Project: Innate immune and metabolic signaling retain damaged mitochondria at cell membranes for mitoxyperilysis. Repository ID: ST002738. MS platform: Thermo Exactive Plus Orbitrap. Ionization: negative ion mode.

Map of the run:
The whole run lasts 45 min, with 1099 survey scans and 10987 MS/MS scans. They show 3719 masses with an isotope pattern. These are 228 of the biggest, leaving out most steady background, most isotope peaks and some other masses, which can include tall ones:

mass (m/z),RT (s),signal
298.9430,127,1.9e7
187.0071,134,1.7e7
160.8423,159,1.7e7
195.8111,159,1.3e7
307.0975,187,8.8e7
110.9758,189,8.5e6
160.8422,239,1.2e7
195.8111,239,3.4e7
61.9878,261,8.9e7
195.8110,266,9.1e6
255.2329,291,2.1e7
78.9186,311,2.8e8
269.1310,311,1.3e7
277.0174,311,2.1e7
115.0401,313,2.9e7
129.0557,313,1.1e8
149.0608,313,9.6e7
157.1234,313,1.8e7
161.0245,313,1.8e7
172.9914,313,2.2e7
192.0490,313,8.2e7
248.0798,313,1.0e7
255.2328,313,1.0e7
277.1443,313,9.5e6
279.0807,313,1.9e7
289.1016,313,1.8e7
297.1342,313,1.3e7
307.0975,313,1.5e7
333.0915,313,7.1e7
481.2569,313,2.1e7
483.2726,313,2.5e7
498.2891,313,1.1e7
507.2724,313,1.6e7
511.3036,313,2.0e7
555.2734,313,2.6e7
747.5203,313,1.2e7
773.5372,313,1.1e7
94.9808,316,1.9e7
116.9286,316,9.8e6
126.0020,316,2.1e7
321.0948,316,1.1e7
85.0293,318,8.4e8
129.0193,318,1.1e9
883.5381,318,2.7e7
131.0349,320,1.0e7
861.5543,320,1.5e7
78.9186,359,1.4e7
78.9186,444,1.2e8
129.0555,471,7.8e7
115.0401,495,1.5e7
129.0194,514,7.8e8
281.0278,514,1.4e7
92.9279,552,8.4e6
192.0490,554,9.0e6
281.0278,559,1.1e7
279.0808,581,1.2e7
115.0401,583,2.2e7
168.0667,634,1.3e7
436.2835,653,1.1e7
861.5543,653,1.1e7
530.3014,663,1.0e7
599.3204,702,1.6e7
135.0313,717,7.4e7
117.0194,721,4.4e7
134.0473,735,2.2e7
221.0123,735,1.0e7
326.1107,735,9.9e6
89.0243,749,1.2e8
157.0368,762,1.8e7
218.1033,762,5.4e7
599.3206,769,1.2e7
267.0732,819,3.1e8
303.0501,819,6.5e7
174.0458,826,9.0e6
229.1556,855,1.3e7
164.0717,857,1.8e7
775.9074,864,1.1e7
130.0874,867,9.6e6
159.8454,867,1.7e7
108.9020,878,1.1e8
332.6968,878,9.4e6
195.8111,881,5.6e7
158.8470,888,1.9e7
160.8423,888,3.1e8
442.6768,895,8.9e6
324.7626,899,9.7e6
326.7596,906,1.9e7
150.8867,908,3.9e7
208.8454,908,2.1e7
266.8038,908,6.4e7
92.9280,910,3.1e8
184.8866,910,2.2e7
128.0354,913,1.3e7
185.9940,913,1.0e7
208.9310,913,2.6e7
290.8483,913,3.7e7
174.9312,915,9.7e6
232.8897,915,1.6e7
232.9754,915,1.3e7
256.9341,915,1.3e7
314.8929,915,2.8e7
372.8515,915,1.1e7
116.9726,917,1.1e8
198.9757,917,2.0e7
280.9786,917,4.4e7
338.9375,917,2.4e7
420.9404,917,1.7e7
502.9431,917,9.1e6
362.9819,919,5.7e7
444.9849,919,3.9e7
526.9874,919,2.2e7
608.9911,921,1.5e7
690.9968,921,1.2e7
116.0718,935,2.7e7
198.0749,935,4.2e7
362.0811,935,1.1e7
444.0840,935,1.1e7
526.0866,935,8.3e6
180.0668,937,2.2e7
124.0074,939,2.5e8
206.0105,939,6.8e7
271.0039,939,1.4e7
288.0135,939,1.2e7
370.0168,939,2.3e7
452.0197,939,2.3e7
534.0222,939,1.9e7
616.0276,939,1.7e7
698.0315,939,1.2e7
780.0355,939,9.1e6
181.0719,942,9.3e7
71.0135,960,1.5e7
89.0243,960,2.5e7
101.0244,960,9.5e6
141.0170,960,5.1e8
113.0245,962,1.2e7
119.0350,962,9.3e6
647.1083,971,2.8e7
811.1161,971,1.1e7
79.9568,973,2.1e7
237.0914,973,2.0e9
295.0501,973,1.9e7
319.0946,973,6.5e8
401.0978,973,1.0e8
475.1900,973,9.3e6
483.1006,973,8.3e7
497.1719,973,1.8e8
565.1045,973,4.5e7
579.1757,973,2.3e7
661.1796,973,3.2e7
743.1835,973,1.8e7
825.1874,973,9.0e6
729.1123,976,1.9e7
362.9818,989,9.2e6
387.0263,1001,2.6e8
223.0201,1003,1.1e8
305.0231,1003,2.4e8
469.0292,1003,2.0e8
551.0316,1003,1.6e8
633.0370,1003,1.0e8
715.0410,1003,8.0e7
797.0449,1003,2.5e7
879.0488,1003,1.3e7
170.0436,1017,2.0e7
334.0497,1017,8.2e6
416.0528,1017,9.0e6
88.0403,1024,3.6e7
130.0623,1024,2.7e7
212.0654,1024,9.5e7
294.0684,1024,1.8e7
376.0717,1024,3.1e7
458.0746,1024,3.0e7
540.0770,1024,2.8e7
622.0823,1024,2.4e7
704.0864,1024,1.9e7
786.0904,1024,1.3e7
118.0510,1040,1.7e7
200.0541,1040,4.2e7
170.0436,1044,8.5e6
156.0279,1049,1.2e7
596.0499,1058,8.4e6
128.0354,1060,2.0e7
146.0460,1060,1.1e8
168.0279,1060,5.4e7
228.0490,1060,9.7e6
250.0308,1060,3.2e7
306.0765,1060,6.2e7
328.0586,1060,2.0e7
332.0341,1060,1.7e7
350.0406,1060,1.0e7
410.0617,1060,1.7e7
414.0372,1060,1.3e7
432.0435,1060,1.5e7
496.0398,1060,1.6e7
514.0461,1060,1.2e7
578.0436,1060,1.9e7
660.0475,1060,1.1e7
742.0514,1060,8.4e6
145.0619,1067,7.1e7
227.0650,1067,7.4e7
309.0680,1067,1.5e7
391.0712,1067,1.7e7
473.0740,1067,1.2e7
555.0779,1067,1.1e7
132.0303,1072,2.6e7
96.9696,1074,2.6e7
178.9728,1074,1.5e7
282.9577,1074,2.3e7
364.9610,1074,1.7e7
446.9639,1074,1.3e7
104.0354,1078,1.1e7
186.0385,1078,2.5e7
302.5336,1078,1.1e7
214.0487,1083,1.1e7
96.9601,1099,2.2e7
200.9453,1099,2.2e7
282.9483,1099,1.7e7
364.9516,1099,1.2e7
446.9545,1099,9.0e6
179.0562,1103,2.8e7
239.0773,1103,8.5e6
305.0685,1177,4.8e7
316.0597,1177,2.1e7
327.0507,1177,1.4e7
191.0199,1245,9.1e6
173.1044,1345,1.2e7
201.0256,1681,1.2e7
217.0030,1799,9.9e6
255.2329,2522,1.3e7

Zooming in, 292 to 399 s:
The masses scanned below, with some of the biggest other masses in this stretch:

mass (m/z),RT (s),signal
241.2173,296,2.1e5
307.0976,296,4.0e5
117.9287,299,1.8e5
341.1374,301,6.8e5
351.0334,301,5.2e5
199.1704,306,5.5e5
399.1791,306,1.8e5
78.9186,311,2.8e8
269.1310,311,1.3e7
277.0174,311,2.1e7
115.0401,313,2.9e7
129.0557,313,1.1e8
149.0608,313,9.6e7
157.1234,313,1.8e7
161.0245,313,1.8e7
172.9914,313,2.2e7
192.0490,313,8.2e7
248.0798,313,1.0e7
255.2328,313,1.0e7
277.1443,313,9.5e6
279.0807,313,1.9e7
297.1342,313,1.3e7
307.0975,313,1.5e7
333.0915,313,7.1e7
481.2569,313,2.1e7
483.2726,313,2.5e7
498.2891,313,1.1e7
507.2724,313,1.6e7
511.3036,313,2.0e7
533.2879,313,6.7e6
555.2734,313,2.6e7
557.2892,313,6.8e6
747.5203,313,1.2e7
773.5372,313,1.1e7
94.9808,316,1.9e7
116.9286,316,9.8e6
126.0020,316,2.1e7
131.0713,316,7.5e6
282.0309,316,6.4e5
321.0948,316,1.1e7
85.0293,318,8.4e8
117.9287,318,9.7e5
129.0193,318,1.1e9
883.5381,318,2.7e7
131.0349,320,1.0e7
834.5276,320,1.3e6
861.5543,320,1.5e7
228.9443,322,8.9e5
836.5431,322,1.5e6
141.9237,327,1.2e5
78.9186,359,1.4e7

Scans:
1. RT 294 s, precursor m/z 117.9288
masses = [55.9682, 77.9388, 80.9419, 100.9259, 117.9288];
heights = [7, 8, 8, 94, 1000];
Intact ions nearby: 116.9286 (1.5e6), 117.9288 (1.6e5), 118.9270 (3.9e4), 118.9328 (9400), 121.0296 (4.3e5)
Likely inorganic or metal-containing ion. (p = 0.65)

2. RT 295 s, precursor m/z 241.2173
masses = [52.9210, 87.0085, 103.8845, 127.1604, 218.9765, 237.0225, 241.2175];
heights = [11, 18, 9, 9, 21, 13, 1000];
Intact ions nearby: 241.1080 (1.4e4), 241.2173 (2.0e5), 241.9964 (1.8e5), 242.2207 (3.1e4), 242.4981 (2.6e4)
Tentative composition C15H29O2-.

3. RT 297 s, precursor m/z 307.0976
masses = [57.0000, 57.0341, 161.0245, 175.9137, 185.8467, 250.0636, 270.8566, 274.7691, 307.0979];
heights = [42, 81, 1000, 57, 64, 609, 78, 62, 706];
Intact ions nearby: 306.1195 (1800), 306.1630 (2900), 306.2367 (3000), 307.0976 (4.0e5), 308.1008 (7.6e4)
C19H15O4-; most likely C19H16O4 as [M-H]-. No structure assigned. (p = 0.99). Class: Coumarins and derivatives.
Annotated peaks: 57.0341: C3H5O-; 161.0245: C9H5O3-; 250.0636: C16H10O3-•; 307.0979: C19H15O4- (precursor)

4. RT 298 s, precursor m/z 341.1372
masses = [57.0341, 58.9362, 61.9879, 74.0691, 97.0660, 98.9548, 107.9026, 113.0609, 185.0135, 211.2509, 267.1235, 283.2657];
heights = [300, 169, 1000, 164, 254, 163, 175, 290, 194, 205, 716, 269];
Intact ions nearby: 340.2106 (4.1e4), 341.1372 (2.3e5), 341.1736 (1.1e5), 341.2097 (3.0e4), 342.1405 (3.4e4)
By mass alone: 113.0609 C6H9O2-, 97.0660 C6H9O-, 57.0341 C3H5O-. No formula scored well. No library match.

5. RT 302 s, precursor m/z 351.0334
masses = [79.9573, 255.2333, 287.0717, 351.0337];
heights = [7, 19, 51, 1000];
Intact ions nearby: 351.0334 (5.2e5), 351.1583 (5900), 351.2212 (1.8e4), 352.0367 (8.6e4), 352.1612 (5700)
C19H11O5S-; most likely C19H12O5S as [M-H]-. No structure assigned. (p = 0.96).
Structure candidates for C19H12O5S [M-H]-, most likely first: 2-(3-oxoxanthen-9-yl)benzenesulfonic acid, O=c1ccc2c(-c3ccccc3S(=O)(=O)O)c3ccccc3oc-2c1 (0.26); O=S1(=O)OC2(c3ccccc3Oc3cc(O)ccc32)c2ccccc21 (in silico) (0.04); 2-(dibenzofuran-2-carbonyl)benzenesulfonic acid, O=C(c1ccc2oc3ccccc3c2c1)c1ccccc1S(=O)(=O)O (0.04); something else (0.66)
Annotated peaks: 287.0717: C19H11O3-; 351.0337: C19H11O5S- (precursor)

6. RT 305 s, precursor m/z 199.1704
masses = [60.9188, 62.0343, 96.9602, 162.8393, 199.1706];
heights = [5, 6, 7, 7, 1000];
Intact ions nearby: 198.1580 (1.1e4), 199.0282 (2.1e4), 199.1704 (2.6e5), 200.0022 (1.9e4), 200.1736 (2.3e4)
Ion formula C12H23O2-; adduct and structure open.

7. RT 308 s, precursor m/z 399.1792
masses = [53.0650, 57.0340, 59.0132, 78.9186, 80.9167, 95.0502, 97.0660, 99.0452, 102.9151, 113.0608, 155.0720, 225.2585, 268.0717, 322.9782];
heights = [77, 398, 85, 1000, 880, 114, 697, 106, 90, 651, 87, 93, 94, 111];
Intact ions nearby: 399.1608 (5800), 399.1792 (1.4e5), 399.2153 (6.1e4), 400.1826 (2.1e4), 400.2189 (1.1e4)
By mass alone: 155.0720 C8H11O3-, 113.0608 C6H9O2-, 99.0452 C5H7O2-, 97.0660 C6H9O-, 95.0502 C6H7O-, 59.0132 C2H3O2-, 57.0340 C3H5O-. No formula scored well. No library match.

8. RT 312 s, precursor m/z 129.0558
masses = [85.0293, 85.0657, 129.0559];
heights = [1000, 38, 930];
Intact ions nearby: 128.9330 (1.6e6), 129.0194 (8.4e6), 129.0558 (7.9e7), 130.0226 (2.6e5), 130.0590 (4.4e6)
Ion formula C6H9O3-; adduct and structure open. (p = 1.00).
Annotated peaks: 85.0293: C4H5O2-; 129.0559: C6H9O3- (precursor)

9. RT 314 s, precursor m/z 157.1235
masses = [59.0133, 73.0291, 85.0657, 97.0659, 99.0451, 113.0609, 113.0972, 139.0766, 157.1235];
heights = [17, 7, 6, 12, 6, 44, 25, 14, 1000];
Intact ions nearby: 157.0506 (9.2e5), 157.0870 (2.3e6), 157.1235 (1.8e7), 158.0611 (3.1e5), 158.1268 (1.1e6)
C9H17O2-; most likely C9H18O2 as [M-H]-. No structure assigned. (p = 0.99). Class: Fatty Acyls.
Structure candidates for C9H18O2 [M-H]-, most likely first: Perlargonic acid, CCCCCCCCC(=O)O (0.06); 3,4,5-trimethylhexanoic acid, CC(C)C(C)C(C)CC(=O)O (0.05); 2-ethylheptanoic acid, CCCCCC(CC)C(=O)O (0.05); 4-methyl-3-propan-2-ylpentanoic acid, CC(C)C(CC(=O)O)C(C)C (0.04); 3,5,5-trimethyl-hexanoic acid, CC(CC(=O)O)CC(C)(C)C (0.04); something else (0.76)
Annotated peaks: 59.0133: C2H3O2-; 73.0291: C3H5O2-; 85.0657: C5H9O-; 97.0659: C6H9O-; 99.0451: C5H7O2-; 113.0609: C6H9O2-; 113.0972: C7H13O-; 157.1235: C9H17O2- (precursor)

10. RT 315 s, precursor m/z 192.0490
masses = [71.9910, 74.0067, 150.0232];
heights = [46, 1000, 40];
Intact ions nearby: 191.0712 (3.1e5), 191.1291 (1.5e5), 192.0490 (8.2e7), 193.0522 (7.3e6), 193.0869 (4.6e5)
C10H10NOS-; most likely C10H11NOS as [M-H]-. No structure assigned. (p = 0.97). Class: Benzene and substituted derivatives.
Structure candidates for C10H11NOS [M-H]-, most likely first: N-ethanethioyl-2-phenylacetamide, CC(=S)NC(=O)Cc1ccccc1 (0.20); O=C(Cc1ccccc1)NC=CS (in silico) (0.10); something else (0.70)
Annotated peaks: 71.9910: C2H2NS-; 74.0067: C2H4NS-

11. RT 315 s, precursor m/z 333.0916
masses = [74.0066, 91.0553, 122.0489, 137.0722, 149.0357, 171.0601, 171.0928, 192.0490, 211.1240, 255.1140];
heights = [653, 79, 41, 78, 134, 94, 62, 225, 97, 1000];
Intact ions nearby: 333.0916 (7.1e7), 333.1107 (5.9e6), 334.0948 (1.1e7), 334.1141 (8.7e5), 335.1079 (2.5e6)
[M-H]- of C16H18N2O4S; probably Penicillin G, CC1(C)SC2C(NC(=O)Cc3ccccc3)C(=O)N2C1C(=O)O or a near isomer. (p = 0.89). Class: Peptidomimetics.
Structure candidates for C16H18N2O4S [M-H]-, most likely first: Penicillin G, CC1(C)SC2C(NC(=O)Cc3ccccc3)C(=O)N2C1C(=O)O (0.36); benzylpenicillenic acid, CC(C)(S)C(NC=C1N=C(Cc2ccccc2)OC1=O)C(=O)O (0.09); CC1(C)CN2C(=O)C(NC(=O)C(C(=O)O)c3ccccc3)C2S1 (0.04); CC1(C)SC2C(N)C(=O)N2C1(C(=O)O)C(=O)Cc1ccccc1 (0.03); something else (0.48)
Annotated peaks: 74.0066: C2H4NS-; 91.0553: C7H7-; 137.0722: C7H9N2O-; 149.0357: C7H5N2O2-; 171.0601: C7H11N2OS-; 171.0928: C11H11N2-; 192.0490: C10H10NOS-; 211.1240: C14H15N2-; 255.1140: C15H15N2O2-

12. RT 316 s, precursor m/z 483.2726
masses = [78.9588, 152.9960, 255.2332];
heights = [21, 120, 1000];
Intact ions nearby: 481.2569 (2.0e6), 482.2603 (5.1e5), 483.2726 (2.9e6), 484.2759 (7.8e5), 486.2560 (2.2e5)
Level 3: LPG 16:0 | C22H45O9P | [M-H]-. Branching and the place of the chain on the backbone are not determined.
Annotated peaks: 152.9960: C3H6O5P-; 255.2332: C16H31O2-

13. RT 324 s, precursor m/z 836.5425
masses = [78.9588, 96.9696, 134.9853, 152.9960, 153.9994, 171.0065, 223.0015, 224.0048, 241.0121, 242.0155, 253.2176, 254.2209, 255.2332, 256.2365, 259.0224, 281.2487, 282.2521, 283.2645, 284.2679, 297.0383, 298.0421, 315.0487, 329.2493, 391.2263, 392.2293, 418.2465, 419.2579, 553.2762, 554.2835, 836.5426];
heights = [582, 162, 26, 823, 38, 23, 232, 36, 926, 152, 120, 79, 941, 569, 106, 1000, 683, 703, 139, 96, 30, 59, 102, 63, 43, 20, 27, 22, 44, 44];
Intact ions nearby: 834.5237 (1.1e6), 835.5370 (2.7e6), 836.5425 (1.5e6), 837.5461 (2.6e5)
Likely the lipid PI 34:1 (C43H81O13P, [M-H]-). The selected precursor is its M+1 isotope peak. (p = 0.77)

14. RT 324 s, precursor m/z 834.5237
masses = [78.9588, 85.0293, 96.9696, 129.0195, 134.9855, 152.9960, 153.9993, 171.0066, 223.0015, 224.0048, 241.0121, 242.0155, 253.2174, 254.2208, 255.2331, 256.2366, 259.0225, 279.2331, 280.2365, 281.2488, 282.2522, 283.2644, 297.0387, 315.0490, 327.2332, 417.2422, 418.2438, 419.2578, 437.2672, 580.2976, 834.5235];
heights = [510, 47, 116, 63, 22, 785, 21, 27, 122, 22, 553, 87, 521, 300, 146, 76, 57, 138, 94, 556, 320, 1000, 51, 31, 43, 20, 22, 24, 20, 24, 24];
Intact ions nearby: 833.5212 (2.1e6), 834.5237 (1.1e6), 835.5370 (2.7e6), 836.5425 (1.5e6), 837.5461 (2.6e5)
Likely the lipid PI 34:2 (C43H79O13P, [M-H]-). The selected precursor is its M+1 isotope peak. (p = 0.82)

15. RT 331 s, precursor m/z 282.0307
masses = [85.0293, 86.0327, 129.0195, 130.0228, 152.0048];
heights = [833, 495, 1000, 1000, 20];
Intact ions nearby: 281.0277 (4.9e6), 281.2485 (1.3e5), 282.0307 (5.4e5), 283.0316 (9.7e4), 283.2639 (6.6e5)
By mass alone: 129.0195 C5H5O4-, 85.0293 C4H5O2-. No formula scored well. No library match.

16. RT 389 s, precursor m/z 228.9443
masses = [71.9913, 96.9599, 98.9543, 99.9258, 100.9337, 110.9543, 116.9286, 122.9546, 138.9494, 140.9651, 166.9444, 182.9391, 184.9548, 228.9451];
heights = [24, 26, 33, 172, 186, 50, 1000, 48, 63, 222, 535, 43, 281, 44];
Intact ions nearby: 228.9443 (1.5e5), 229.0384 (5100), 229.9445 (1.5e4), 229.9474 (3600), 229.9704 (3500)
Likely inorganic or metal-containing ion. (p = 0.80)

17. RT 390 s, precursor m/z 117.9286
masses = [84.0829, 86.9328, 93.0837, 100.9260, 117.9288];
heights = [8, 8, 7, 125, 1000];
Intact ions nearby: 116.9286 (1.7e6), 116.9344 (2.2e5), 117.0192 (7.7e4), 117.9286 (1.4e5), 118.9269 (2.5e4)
Likely inorganic or metal-containing ion. (p = 0.65)

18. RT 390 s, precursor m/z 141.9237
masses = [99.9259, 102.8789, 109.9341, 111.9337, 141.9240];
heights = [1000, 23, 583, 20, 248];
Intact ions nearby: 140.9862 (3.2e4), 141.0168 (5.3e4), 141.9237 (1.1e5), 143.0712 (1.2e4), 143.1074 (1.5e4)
Likely inorganic or metal-containing ion. (p = 0.65)

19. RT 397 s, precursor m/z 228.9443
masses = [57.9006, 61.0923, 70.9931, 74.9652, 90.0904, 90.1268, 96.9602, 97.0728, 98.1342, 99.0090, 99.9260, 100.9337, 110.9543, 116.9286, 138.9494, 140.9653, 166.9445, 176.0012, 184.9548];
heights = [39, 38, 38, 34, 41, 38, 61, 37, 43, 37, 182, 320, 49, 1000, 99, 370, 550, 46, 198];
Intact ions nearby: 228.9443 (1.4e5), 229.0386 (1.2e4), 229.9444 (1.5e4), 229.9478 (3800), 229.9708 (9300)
Likely inorganic or metal-containing ion. (p = 0.80)

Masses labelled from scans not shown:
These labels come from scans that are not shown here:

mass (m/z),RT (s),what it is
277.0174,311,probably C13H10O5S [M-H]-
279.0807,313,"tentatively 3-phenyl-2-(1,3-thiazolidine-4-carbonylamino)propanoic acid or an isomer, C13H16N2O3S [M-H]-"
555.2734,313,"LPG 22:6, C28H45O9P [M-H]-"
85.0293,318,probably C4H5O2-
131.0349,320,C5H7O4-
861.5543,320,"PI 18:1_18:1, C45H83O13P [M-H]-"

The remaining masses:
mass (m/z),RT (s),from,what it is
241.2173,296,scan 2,tentatively C15H29O2-
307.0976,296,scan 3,probably C19H16O4 [M-H]-
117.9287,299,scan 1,probably an inorganic or metal-containing ion
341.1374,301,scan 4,no label
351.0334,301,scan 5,probably C19H12O5S [M-H]-
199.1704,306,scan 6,probably C12H23O2-
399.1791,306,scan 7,no label
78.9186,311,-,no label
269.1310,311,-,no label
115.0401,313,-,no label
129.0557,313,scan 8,C6H9O3-
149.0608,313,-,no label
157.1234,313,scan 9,probably C9H18O2 [M-H]-
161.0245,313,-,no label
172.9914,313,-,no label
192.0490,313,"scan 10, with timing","C10H10NOS-, probably an in-source fragment of the molecule that gives 333.0915 (likely Penicillin G or an isomer)"
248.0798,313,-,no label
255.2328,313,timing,probably an in-source fragment of the molecule that gives 483.2726 (LPG 16:0)
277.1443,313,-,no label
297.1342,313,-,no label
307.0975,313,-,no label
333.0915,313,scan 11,"likely Penicillin G or an isomer, C16H18N2O4S [M-H]-"
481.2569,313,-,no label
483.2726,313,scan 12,"LPG 16:0, C22H45O9P [M-H]-"
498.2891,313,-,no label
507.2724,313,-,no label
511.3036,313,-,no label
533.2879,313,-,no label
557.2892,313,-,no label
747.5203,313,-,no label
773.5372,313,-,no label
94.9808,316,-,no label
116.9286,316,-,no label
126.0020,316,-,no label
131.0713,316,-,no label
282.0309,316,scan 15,no label
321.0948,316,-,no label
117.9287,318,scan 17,probably an inorganic or metal-containing ion
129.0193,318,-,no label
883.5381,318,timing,probably [M+Na-2H]- of the molecule that gives 861.5543 (PI 18:1_18:1)
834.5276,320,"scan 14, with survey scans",probably an isotope peak of 833.5212
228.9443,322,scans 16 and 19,probably an inorganic or metal-containing ion
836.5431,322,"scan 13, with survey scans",probably an isotope peak of 835.5367
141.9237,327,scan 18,probably an inorganic or metal-containing ion
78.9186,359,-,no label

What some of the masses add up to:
- At 313 s, 2 masses probably come from one molecule, likely Penicillin G or an isomer (C16H18N2O4S): 333.0915 [M-H]- and 192.0490 fragment.
- At 313 s, 2 masses probably come from one molecule, LPG 16:0 (C22H45O9P): 483.2726 [M-H]- and 255.2328 fragment.
- At 320 s, 2 masses probably come from one molecule, PI 18:1_18:1 (C45H83O13P): 861.5543 [M-H]- and 883.5381 [M+Na-2H]-.